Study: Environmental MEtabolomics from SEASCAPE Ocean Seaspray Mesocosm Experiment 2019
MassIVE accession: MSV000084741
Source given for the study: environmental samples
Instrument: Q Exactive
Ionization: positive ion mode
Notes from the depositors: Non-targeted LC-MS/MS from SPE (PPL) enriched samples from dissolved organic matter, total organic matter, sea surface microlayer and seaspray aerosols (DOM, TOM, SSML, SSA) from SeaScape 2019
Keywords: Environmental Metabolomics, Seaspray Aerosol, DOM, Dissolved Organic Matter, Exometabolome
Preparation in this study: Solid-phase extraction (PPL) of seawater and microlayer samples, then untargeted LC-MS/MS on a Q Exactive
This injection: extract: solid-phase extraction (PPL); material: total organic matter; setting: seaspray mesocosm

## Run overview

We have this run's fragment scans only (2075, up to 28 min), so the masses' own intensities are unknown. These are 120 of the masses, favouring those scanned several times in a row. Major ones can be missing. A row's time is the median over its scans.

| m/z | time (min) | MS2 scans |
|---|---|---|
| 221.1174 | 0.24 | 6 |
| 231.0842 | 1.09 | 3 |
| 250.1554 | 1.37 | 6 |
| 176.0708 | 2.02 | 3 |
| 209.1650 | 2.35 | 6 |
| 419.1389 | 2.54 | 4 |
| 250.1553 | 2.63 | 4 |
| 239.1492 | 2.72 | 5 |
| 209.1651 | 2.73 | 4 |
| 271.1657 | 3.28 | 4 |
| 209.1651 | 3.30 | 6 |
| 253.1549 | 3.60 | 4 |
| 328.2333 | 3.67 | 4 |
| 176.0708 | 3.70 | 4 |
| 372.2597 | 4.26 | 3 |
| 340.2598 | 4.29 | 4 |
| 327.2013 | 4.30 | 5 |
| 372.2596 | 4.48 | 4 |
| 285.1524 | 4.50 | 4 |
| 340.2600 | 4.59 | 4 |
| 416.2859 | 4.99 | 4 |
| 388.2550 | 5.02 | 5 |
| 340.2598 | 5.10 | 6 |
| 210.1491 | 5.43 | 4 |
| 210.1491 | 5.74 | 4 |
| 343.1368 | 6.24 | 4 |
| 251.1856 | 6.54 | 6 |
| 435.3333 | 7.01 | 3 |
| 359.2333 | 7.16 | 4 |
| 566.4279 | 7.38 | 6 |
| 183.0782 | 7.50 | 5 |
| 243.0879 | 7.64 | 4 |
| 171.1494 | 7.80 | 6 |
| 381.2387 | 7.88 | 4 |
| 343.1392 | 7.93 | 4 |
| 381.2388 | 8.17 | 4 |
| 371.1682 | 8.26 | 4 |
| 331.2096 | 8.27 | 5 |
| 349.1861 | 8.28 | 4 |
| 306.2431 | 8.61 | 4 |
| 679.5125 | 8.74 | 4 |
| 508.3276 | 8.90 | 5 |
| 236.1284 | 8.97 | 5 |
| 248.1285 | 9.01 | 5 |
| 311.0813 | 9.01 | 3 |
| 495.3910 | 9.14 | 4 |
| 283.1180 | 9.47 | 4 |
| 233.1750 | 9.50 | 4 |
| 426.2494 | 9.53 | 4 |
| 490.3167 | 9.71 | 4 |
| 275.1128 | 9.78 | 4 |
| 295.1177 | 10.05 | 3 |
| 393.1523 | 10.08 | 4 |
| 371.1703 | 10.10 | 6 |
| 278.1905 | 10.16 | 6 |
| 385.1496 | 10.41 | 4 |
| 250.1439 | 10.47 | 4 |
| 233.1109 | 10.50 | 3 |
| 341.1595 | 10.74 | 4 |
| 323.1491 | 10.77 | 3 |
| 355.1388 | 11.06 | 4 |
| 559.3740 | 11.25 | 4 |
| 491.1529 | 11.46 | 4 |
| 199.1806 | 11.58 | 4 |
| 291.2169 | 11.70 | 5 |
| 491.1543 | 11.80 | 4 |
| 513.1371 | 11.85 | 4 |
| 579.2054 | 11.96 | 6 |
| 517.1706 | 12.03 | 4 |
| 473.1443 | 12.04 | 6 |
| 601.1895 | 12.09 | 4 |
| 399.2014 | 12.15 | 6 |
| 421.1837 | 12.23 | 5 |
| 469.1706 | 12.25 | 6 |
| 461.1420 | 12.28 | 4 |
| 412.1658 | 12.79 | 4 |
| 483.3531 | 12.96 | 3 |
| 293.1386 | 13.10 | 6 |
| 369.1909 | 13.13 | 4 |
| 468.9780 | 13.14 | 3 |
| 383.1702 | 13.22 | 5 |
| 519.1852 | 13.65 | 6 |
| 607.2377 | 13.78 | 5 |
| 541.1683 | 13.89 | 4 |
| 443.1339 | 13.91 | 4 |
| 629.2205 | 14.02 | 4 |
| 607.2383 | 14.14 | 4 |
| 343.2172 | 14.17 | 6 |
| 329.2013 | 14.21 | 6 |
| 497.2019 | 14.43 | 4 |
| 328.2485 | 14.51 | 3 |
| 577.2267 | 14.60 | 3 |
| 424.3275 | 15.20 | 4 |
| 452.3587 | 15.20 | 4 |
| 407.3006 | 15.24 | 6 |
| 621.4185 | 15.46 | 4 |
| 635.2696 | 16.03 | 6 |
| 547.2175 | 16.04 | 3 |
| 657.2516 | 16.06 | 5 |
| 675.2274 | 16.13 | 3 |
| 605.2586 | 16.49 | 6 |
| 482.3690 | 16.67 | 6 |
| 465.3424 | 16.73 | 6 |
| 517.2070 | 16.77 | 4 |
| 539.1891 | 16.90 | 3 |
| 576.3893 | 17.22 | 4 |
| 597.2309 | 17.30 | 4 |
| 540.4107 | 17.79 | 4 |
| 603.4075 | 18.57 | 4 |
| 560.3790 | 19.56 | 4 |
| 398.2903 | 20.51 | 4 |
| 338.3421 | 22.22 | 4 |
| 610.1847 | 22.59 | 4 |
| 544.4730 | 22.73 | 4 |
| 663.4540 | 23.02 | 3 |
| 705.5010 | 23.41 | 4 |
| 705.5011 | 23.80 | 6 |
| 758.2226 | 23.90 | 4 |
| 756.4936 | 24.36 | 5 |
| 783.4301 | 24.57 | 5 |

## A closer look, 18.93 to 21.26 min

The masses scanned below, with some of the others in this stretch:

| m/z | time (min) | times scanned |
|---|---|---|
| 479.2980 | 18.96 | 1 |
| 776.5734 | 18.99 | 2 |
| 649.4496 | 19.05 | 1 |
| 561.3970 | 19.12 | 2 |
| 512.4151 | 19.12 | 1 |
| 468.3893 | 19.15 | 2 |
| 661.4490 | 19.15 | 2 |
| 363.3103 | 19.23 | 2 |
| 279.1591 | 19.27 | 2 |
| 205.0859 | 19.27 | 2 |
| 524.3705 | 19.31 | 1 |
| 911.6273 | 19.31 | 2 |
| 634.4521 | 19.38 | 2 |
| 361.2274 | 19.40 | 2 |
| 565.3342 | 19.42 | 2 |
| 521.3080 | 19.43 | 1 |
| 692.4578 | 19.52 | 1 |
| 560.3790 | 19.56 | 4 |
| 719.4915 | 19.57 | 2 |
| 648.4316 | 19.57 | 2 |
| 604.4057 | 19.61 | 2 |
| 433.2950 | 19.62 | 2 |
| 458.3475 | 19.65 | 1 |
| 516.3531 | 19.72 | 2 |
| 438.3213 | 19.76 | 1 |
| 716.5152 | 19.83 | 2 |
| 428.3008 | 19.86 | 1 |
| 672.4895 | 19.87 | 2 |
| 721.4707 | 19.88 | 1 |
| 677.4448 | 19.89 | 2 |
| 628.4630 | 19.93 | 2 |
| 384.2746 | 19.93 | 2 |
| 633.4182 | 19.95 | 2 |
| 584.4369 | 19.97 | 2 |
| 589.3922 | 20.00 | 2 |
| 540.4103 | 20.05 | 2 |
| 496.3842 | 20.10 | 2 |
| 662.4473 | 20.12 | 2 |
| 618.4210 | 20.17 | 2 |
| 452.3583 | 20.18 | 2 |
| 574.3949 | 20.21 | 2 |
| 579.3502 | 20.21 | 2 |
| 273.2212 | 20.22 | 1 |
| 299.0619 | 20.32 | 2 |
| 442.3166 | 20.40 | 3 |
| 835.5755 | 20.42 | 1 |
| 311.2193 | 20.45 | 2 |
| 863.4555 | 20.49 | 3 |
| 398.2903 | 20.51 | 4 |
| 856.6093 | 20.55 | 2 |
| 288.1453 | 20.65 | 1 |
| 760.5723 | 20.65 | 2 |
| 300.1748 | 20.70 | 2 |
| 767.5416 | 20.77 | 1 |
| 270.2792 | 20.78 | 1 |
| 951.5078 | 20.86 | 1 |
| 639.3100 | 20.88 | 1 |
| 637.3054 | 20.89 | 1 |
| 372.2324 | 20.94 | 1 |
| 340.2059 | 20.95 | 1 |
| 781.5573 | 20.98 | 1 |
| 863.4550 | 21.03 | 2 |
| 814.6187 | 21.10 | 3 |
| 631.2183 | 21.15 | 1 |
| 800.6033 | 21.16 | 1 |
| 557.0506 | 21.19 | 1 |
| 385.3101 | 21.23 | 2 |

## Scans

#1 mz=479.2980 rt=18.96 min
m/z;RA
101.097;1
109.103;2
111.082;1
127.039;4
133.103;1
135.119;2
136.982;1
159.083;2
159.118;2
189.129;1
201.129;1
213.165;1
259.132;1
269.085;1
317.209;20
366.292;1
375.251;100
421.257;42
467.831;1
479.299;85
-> C25H44NaO7+; most likely C25H44O7 as [M+Na]+. No structure assigned. Estimated probability 0.97.
Fragment ions:
  127.039 C6H7O3+
  317.209 C18H30NaO3+ (C7H14O4 lost)
  375.251 C21H36NaO4+ (C4H8O3 lost)
  421.257 C22H38NaO6+ (C3H6O lost)
  479.299 C25H44NaO7+ (precursor)

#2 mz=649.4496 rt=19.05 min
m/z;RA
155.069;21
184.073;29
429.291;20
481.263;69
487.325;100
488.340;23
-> Tentatively CCCCCCCCCCCCOCCOCCOCCOCCOCCOCCOCCOCCOCCOCCO or a related isomer (C32H66O11, [M+Na]+). Estimated probability 0.57. Likely class: Organooxygen compounds. Another ion of the same compound would help confirm this.
Fragment ions:
  155.069 C6H12NaO3+
  481.263 C20H42NaO11+ (C12H24 lost)
  487.325 C24H48NaO8+ (C8H18O3 lost)

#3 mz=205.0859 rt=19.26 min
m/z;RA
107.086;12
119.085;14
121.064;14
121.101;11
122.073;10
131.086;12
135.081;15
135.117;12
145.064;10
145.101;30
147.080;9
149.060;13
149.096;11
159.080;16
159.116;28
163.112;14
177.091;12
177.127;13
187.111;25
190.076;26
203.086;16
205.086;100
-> Composition C12H13O3+; not identified further. May be an in-source fragment. Estimated probability 0.99.
Fragment ions:
  107.086 C8H11+ (C4H2O3 lost)
  119.085 C9H11+ (C3H2O3 lost)
  121.064 C8H9O+ (C4H4O2 lost)
  121.101 C9H13+ (C3O3 lost)
  122.073 C8H10O+•
  131.086 C10H11+ (C2H2O3 lost)
  135.081 C9H11O+ (C3H2O2 lost)
  145.064 C10H9O+ (C2H4O2 lost)
  147.080 C10H11O+ (C2H2O2 lost)
  149.060 C9H9O2+ (C3H4O lost)
  149.096 C10H13O+ (C2O2 lost)
  159.080 C11H11O+ (CH2O2 lost)
  177.091 C11H13O2+ (CO lost)
  205.086 C12H13O3+ (precursor)

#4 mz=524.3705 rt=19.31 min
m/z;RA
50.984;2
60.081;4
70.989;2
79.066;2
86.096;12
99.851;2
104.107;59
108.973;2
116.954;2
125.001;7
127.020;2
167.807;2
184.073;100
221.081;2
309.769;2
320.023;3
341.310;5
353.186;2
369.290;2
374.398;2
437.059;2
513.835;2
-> Level 3: LPC 18:0 | C26H54NO7P | [M+H]+.
Fragment ions:
  86.096 C5H12N+
  104.107 C5H14NO+
  125.001 C2H6O4P+
  184.073 C5H15NO4P+

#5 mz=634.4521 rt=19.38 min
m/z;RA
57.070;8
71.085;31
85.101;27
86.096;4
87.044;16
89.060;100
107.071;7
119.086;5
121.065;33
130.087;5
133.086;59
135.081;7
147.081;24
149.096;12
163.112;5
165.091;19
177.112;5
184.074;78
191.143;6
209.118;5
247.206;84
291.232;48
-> Small ions: 163.112 C11H15O+, 149.096 C10H13O+, 135.081 C9H11O+, 133.086 C6H13O3+, 130.087 C6H12NO2+, 121.065 C8H9O+, 119.086 C9H11+, 107.071 C4H11O3+, 89.060 C4H9O2+, 87.044 C4H7O2+, 85.101 C6H13+, 71.085 C5H11+, 57.070 C4H9+. Possible markers: 133.086 (polyethylene glycol unit), 89.060 (polyethylene glycol unit).

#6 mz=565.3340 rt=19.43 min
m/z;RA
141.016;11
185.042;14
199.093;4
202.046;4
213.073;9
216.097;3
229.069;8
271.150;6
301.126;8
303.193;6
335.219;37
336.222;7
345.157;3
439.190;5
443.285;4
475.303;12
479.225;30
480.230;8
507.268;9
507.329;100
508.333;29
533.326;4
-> C29H50NaO9+; most likely C29H50O9 as [M+Na]+. No structure assigned. Estimated probability 0.96. Likely class: Benzene and substituted derivatives.
Ranked candidates for C29H50O9 [M+Na]+:
  CCCCCCC(C)(C)c1ccc(OCCOCCOCCOCCOCCOCCOCC(=O)O)cc1 (in silico) 0.09
  CCC(C)CCC(CC)c1ccc(OCCOCCOCCOCCOCCOCCOCC(=O)O)cc1 0.05
  other 0.86
Fragment ions:
  141.016 C4H6NaO4+
  185.042 C6H10NaO5+
  213.073 C8H14NaO5+
  229.069 C8H14NaO6+
  301.126 C12H22NaO7+
  303.193 C17H28NaO3+
  335.219 C18H32NaO4+
  475.303 C26H44NaO6+ (C3H6O3 lost)
  479.225 C23H36NaO9+ (C6H14 lost)
  507.329 C27H48NaO7+ (C2H2O2 lost)

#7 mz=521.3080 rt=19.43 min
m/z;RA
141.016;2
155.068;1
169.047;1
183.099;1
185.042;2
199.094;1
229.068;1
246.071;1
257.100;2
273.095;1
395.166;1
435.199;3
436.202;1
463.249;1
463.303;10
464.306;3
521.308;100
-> C27H46NaO8+; most likely C27H46O8 as [M+Na]+. No structure assigned. Estimated probability 0.99. Likely class: Benzene and substituted derivatives.
Fragment ions:
  141.016 C4H6NaO4+
  155.068 C6H12NaO3+
  169.047 C6H10NaO4+
  183.099 C8H16NaO3+
  185.042 C6H10NaO5+
  199.094 C8H16NaO4+
  229.068 C8H14NaO6+
  257.100 C10H18NaO6+
  273.095 C10H18NaO7+
  435.199 C21H32NaO8+ (C6H14 lost)
  463.303 C25H44NaO6+ (C2H2O2 lost)
  521.308 C27H46NaO8+ (precursor)

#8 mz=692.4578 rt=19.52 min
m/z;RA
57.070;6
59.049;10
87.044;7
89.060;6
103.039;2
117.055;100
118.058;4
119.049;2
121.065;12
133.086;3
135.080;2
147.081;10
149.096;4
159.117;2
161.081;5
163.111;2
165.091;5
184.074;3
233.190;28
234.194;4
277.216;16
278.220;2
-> C35H66NO12+; most likely C35H62O12 as [M+NH4]+. No structure assigned. Estimated probability 1.00. Likely class: Benzene and substituted derivatives.
Ranked candidates for C35H62O12 [M+NH4]+:
  COC(=O)COCCOCCOCCOCCOCCOCCOCCOCCOCCOc1ccc(C(C)(C)CC(C)(C)C)cc1 (in silico) 0.20
  CCCCCCCCc1ccc(OCCOCCOCCOCCOCCOCCOCCOCCOCCOCC(=O)OC)cc1 0.06
  other 0.74
Fragment ions:
  57.070 C4H9+
  59.049 C3H7O+
  87.044 C4H7O2+
  89.060 C4H9O2+
  117.055 C5H9O3+
  121.065 C8H9O+
  147.081 C10H11O+
  161.081 C7H13O4+
  165.091 C10H13O2+
  233.190 C16H25O+
  277.216 C18H29O2+

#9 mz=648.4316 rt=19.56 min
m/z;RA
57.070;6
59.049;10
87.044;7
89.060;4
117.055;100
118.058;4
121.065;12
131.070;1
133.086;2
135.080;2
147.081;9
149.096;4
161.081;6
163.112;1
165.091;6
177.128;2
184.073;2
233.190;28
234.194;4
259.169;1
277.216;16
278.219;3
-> C33H62NO11+; most likely C33H58O11 as [M+NH4]+. No structure assigned. Estimated probability 1.00. Likely class: Benzene and substituted derivatives.
Ranked candidates for C33H58O11 [M+NH4]+:
  COC(=O)COCCOCCOCCOCCOCCOCCOCCOCCOc1ccc(C(C)(C)CC(C)(C)C)cc1 (in silico) 0.19
  CCCCCCCCc1ccc(OCCOCCOCCOCCOCCOCCOCCOCCOCC(=O)OC)cc1 0.04
  other 0.77
Fragment ions:
  57.070 C4H9+
  59.049 C3H7O+
  87.044 C4H7O2+
  89.060 C4H9O2+
  117.055 C5H9O3+
  121.065 C8H9O+
  147.081 C10H11O+
  161.081 C7H13O4+
  165.091 C10H13O2+
  233.190 C16H25O+
  277.216 C18H29O2+

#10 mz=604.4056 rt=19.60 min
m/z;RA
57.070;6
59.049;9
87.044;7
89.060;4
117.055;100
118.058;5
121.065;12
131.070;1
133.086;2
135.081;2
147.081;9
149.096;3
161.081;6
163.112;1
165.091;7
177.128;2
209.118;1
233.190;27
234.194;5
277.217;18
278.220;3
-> C31H58NO10+; most likely C31H54O10 as [M+NH4]+. No structure assigned. Estimated probability 1.00. Likely class: Benzene and substituted derivatives.
Ranked candidates for C31H54O10 [M+NH4]+:
  COC(=O)COCCOCCOCCOCCOCCOCCOCCOc1ccc(C(C)(C)CC(C)(C)C)cc1 (in silico) 0.17
  CCCCCCCCc1ccc(OCCOCCOCCOCCOCCOCCOCCOCC(=O)OC)cc1 0.10
  other 0.73
Fragment ions:
  57.070 C4H9+
  59.049 C3H7O+
  87.044 C4H7O2+
  89.060 C4H9O2+
  117.055 C5H9O3+
  121.065 C8H9O+
  147.081 C10H11O+
  161.081 C7H13O4+
  165.091 C10H13O2+
  233.190 C16H25O+
  277.217 C18H29O2+

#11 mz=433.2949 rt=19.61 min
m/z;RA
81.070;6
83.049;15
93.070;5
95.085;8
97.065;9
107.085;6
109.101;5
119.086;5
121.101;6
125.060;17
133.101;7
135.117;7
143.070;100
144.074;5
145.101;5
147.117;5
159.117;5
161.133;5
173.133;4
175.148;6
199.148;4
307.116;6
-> Composition C26H41O5+; not identified further. Estimated probability 1.00.
Fragment ions:
  81.070 C6H9+
  83.049 C5H7O+
  93.070 C7H9+
  95.085 C7H11+
  97.065 C6H9O+
  107.085 C8H11+
  109.101 C8H13+
  119.086 C9H11+
  121.101 C9H13+
  125.060 C7H9O2+
  133.101 C10H13+
  135.117 C10H15+
  143.070 C7H11O3+
  145.101 C11H13+
  147.117 C11H15+
  159.117 C12H15+
  161.133 C12H17+
  175.148 C13H19+
  199.148 C15H19+

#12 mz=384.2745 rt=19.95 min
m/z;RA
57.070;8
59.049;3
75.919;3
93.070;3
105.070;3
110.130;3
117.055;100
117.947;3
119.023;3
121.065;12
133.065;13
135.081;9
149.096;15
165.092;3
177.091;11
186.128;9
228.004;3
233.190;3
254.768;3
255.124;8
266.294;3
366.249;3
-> C21H38NO5+; most likely C21H34O5 as [M+NH4]+. No structure assigned. Estimated probability 0.95. Likely class: Benzene and substituted derivatives.
Ranked candidates for C21H34O5 [M+NH4]+:
  COC(=O)COCCOCCOc1ccc(C(C)(C)CC(C)(C)C)cc1 (in silico) 0.17
  other 0.83
Fragment ions:
  57.070 C4H9+
  117.055 C5H9O3+
  121.065 C8H9O+
  133.065 C9H9O+
  135.081 C9H11O+
  149.096 C10H13O+
  177.091 C11H13O2+
  186.128 C13H16N+

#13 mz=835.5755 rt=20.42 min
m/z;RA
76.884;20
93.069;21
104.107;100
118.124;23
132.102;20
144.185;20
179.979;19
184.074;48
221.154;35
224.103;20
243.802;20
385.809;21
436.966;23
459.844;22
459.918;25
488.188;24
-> Small ions: 132.102 C6H14NO2+, 104.107 C5H14NO+, 93.069 C7H9+. Possible markers: 104.107 (choline).

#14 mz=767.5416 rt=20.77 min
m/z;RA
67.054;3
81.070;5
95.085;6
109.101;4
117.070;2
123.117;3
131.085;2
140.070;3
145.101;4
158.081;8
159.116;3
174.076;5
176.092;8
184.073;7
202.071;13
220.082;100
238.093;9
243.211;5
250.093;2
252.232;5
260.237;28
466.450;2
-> Small ions: 158.081 C7H12NO3+, 95.085 C7H11+.

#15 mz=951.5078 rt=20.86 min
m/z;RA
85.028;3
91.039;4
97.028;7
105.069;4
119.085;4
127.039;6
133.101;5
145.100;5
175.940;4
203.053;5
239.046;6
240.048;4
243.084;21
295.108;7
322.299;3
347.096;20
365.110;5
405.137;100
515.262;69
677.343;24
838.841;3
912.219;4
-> Small ions: 127.039 C6H7O3+, 97.028 C5H5O2+.

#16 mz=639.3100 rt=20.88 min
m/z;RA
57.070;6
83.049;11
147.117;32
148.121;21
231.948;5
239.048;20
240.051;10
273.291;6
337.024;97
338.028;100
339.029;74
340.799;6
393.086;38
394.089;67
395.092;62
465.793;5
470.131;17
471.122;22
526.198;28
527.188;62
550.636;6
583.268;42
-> Small ions: 147.117 C11H15+, 83.049 C5H7O+, 57.070 C4H9+.

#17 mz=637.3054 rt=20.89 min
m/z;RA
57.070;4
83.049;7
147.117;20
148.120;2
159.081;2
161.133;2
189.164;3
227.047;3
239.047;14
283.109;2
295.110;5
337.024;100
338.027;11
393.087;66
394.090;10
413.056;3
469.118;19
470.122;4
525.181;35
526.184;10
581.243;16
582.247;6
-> C33H51O8P2+; most likely C33H50O8P2 as [M+H]+. No structure assigned. Estimated probability 0.80. Likely class: Organic phosphoric acids and derivatives.
Ranked candidates for C33H50O8P2 [M+H]+:
  CC(C)(C)c1ccc(OP2(=O)OCC3(CO2)COP(=O)(Oc2ccc(C(C)(C)C)cc2C(C)(C)C)OC3)c(C(C)(C)C)c1 0.48
  other 0.52
Fragment ions:
  57.070 C4H9+
  83.049 C5H7O+
  147.117 C11H15+
  239.047 C11H12O4P+
  295.110 C15H20O4P+
  337.024 C11H15O8P2+
  393.087 C15H23O8P2+
  469.118 C21H27O8P2+ (C12H24 lost)
  525.181 C25H35O8P2+ (C8H16 lost)
  581.243 C29H43O8P2+ (C4H8 lost)

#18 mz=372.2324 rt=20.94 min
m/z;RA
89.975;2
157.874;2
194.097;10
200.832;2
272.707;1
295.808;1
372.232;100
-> Ion formula probably C26H30NO+. Estimated probability 0.79.
Ranked candidates for C26H29NO [M+H]+:
  9-(4-hexoxyphenyl)-10-methyl-9H-acridine, CCCCCCOc1ccc(C2c3ccccc3N(C)c3ccccc32)cc1 0.11
  other 0.89
Fragment ions:
  194.097 C14H12N+ (C12H18O lost)
  372.232 C26H30NO+ (precursor)

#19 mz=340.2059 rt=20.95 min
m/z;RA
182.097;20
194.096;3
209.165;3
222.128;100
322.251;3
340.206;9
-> Ion formula probably C25H26N+. Estimated probability 0.77.
Fragment ions:
  182.097 C13H12N+ (C12H14 lost)
  222.128 C16H16N+ (C9H10 lost)
  340.206 C25H26N+ (precursor)

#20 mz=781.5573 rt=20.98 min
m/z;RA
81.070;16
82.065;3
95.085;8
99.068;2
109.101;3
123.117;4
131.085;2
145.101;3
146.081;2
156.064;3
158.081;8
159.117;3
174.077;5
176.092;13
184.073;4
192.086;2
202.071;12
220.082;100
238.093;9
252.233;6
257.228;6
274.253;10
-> Small ions: 174.077 C8H8N5+, 158.081 C7H12NO3+, 95.085 C7H11+, 81.070 C6H9+.

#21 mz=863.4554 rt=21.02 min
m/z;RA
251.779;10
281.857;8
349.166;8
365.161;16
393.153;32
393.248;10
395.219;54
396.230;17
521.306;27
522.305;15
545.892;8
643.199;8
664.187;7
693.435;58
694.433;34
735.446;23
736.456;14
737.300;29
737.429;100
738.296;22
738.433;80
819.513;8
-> C47H68NaO13+; most likely C47H68O13 as [M+Na]+. No structure assigned. Another ion of the same compound would help confirm this. Estimated probability 0.90.
Fragment ions:
  349.166 C19H25O6+
  365.161 C19H25O7+
  393.153 C18H26NaO8+
  393.248 C19H37O8+
  395.219 C23H32NaO4+
  396.230 C25H32O4+•
  736.456 C44H64O9+•
  737.429 C43H61O10+ (C4H7NaO3 lost)

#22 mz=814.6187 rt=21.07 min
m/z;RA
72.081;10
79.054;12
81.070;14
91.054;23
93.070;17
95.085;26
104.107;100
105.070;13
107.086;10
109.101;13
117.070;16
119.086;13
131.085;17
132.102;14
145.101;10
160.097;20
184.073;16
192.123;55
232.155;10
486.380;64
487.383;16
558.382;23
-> Small ions: 160.097 C7H14NO3+, 145.101 C11H13+, 132.102 C6H14NO2+, 131.085 C10H11+, 119.086 C9H11+, 117.070 C9H9+, 109.101 C8H13+, 107.086 C8H11+, 105.070 C8H9+, 104.107 C5H14NO+, 95.085 C7H11+, 93.070 C7H9+, 91.054 C7H7+, 81.070 C6H9+, 79.054 C6H7+, 72.081 C4H10N+. Possible markers: 104.107 (choline), 91.054 (benzyl or tropylium).

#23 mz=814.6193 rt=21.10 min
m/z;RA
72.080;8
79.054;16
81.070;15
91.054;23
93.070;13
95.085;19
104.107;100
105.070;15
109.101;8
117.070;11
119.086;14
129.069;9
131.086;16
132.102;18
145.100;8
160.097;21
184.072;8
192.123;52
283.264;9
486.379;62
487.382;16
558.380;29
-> Small ions: 160.097 C7H14NO3+, 132.102 C6H14NO2+, 131.086 C10H11+, 129.069 C10H9+, 119.086 C9H11+, 117.070 C9H9+, 109.101 C8H13+, 105.070 C8H9+, 104.107 C5H14NO+, 95.085 C7H11+, 93.070 C7H9+, 91.054 C7H7+, 81.070 C6H9+, 79.054 C6H7+, 72.080 C4H10N+. Possible markers: 104.107 (choline), 91.054 (benzyl or tropylium).

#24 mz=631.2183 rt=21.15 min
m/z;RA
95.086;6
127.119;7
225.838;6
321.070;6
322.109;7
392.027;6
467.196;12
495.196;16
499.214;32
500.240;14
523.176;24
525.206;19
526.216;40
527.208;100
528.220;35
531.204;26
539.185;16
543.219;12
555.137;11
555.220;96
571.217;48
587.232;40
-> Ion formula probably C36H31N4O7+. This scan alone may not settle the call.

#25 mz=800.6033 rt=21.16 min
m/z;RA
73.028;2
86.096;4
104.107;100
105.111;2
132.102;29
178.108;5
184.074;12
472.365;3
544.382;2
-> Ion formula probably C48H82NO8+.
Fragment ions:
  86.096 C5H12N+
  104.107 C5H14NO+
  132.102 C6H14NO2+
  178.108 C7H16NO4+

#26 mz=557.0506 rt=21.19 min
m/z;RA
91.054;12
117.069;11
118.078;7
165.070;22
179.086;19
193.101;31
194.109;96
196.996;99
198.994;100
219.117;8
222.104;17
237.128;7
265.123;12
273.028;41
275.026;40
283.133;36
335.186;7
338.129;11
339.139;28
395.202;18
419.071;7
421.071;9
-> Small ions: 165.070 C13H9+, 117.069 C9H9+, 91.054 C7H7+.

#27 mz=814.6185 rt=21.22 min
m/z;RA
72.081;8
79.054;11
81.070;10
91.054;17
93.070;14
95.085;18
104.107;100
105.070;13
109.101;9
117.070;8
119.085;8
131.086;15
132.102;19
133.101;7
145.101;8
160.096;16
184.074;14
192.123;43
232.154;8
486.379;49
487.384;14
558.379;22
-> Small ions: 145.101 C11H13+, 133.101 C10H13+, 132.102 C6H14NO2+, 131.086 C10H11+, 119.085 C9H11+, 117.070 C9H9+, 109.101 C8H13+, 105.070 C8H9+, 104.107 C5H14NO+, 95.085 C7H11+, 93.070 C7H9+, 91.054 C7H7+, 81.070 C6H9+, 79.054 C6H7+, 72.081 C4H10N+. Possible markers: 104.107 (choline), 91.054 (benzyl or tropylium).

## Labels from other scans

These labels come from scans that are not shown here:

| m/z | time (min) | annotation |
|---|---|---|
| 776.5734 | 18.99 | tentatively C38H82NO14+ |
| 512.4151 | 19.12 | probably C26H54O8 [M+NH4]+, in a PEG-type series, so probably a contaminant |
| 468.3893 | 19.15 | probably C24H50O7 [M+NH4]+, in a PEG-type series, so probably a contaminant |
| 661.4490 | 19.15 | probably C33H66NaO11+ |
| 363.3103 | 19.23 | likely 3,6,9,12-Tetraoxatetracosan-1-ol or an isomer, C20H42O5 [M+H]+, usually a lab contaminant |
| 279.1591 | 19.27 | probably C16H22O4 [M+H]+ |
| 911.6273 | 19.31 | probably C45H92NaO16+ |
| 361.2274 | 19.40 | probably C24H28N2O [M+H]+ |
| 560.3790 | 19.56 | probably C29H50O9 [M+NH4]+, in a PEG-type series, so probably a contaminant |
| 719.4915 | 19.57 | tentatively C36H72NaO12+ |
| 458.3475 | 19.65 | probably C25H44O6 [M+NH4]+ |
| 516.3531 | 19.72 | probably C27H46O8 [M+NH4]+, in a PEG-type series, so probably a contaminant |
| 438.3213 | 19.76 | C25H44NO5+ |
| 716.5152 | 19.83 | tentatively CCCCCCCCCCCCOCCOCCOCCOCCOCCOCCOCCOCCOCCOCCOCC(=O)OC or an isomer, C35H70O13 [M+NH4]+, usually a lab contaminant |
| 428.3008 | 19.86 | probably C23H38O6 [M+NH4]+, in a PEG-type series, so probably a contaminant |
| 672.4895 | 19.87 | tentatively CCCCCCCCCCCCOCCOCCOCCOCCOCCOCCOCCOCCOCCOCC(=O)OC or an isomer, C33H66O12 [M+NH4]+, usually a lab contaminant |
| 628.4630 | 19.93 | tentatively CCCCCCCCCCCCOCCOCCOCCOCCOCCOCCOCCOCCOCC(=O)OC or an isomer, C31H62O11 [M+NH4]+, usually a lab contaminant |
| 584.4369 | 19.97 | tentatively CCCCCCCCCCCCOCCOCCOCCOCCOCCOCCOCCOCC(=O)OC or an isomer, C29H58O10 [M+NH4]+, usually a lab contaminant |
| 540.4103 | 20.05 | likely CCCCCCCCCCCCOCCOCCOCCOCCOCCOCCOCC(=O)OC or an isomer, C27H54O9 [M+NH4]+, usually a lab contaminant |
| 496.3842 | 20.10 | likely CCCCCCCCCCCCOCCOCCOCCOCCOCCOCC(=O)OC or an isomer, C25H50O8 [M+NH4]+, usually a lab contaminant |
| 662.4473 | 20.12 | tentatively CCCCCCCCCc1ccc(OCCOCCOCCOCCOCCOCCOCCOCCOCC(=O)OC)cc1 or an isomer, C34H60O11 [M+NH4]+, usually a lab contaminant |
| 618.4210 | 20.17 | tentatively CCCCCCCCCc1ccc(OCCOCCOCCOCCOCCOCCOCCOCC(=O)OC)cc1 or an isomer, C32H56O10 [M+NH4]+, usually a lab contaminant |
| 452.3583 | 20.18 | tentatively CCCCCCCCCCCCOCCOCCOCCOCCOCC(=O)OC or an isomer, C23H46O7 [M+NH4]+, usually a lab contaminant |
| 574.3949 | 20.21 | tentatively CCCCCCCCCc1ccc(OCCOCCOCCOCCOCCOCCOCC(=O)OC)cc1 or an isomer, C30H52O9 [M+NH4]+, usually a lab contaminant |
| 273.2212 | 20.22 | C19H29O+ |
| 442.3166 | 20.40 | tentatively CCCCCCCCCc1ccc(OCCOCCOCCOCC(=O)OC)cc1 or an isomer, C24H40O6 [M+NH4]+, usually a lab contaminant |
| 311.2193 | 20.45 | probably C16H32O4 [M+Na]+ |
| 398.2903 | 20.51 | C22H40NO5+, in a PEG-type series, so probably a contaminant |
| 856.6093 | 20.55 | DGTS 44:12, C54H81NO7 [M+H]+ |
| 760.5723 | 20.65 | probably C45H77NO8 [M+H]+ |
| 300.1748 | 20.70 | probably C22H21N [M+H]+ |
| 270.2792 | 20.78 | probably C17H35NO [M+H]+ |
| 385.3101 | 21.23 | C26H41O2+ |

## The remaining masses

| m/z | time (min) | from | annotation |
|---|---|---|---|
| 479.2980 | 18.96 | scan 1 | probably C25H44O7 [M+Na]+ |
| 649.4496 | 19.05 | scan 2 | tentatively CCCCCCCCCCCCOCCOCCOCCOCCOCCOCCOCCOCCOCCOCCO or an isomer, C32H66O11 [M+Na]+, usually a lab contaminant |
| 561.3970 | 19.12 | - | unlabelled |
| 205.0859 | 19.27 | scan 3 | C12H13O3+ |
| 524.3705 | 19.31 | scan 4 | LPC 18:0, C26H54NO7P [M+H]+ |
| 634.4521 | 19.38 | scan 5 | unlabelled |
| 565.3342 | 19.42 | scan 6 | probably C29H50O9 [M+Na]+ |
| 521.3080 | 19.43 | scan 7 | probably C27H46O8 [M+Na]+ |
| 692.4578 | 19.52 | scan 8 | probably C35H62O12 [M+NH4]+, in a PEG-type series, so probably a contaminant |
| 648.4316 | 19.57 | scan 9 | probably C33H58O11 [M+NH4]+, in a PEG-type series, so probably a contaminant |
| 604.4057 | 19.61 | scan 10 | probably C31H54O10 [M+NH4]+, in a PEG-type series, so probably a contaminant |
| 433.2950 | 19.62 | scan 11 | C26H41O5+ |
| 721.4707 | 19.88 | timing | probably [M+Na]+ of the molecule that gives 716.5152 (C35H70O13), usually a lab contaminant |
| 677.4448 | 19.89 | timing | probably [M+Na]+ of the molecule that gives 672.4895 (C33H66O12), usually a lab contaminant |
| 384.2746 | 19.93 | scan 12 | probably C21H34O5 [M+NH4]+, in a PEG-type series, so probably a contaminant |
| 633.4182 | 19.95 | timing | probably [M+Na]+ of the molecule that gives 628.4630 (C31H62O11), usually a lab contaminant |
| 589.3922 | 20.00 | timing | probably [M+Na]+ of the molecule that gives 584.4369 (tentatively CCCCCCCCCCCCOCCOCCOCCOCCOCCOCCOCCOCC(=O)OC or an isomer), usually a lab contaminant |
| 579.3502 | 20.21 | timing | probably [M+Na]+ of the molecule that gives 574.3949 (C30H52O9), usually a lab contaminant |
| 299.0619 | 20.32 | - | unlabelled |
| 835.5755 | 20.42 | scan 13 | unlabelled |
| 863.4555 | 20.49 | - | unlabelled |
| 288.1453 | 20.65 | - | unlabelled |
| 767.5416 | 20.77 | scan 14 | unlabelled |
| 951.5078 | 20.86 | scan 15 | unlabelled |
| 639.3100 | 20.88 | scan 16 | unlabelled |
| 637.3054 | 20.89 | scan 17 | probably C33H50O8P2 [M+H]+ |
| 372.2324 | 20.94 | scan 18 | tentatively C26H30NO+ |
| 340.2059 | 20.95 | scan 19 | tentatively C25H26N+ |
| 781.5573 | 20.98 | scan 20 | unlabelled |
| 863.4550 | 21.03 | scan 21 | probably C47H68O13 [M+Na]+ |
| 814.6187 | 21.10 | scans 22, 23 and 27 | unlabelled |
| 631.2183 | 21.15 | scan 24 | tentatively C36H31N4O7+ |
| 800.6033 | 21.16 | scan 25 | tentatively C48H82NO8+ |
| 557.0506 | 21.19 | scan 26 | unlabelled |

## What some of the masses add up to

- At 19.83 min, 2 masses probably come from one molecule, tentatively CCCCCCCCCCCCOCCOCCOCCOCCOCCOCCOCCOCCOCCOCCOCC(=O)OC or an isomer (C35H70O13), usually a lab contaminant: 716.5152 [M+NH4]+ and 721.4707 [M+Na]+.
- At 19.87 min, 2 masses probably come from one molecule, tentatively CCCCCCCCCCCCOCCOCCOCCOCCOCCOCCOCCOCCOCCOCC(=O)OC or an isomer (C33H66O12), usually a lab contaminant: 672.4895 [M+NH4]+ and 677.4448 [M+Na]+.
- At 19.93 min, 2 masses probably come from one molecule, tentatively CCCCCCCCCCCCOCCOCCOCCOCCOCCOCCOCCOCCOCC(=O)OC or an isomer (C31H62O11), usually a lab contaminant: 628.4630 [M+NH4]+ and 633.4182 [M+Na]+.
- At 19.97 min, 2 masses probably come from one molecule, tentatively CCCCCCCCCCCCOCCOCCOCCOCCOCCOCCOCCOCC(=O)OC or an isomer (C29H58O10), usually a lab contaminant: 584.4369 [M+NH4]+ and 589.3922 [M+Na]+.
- At 20.21 min, 2 masses probably come from one molecule, tentatively CCCCCCCCCc1ccc(OCCOCCOCCOCCOCCOCCOCC(=O)OC)cc1 or an isomer (C30H52O9), usually a lab contaminant: 574.3949 [M+NH4]+ and 579.3502 [M+Na]+.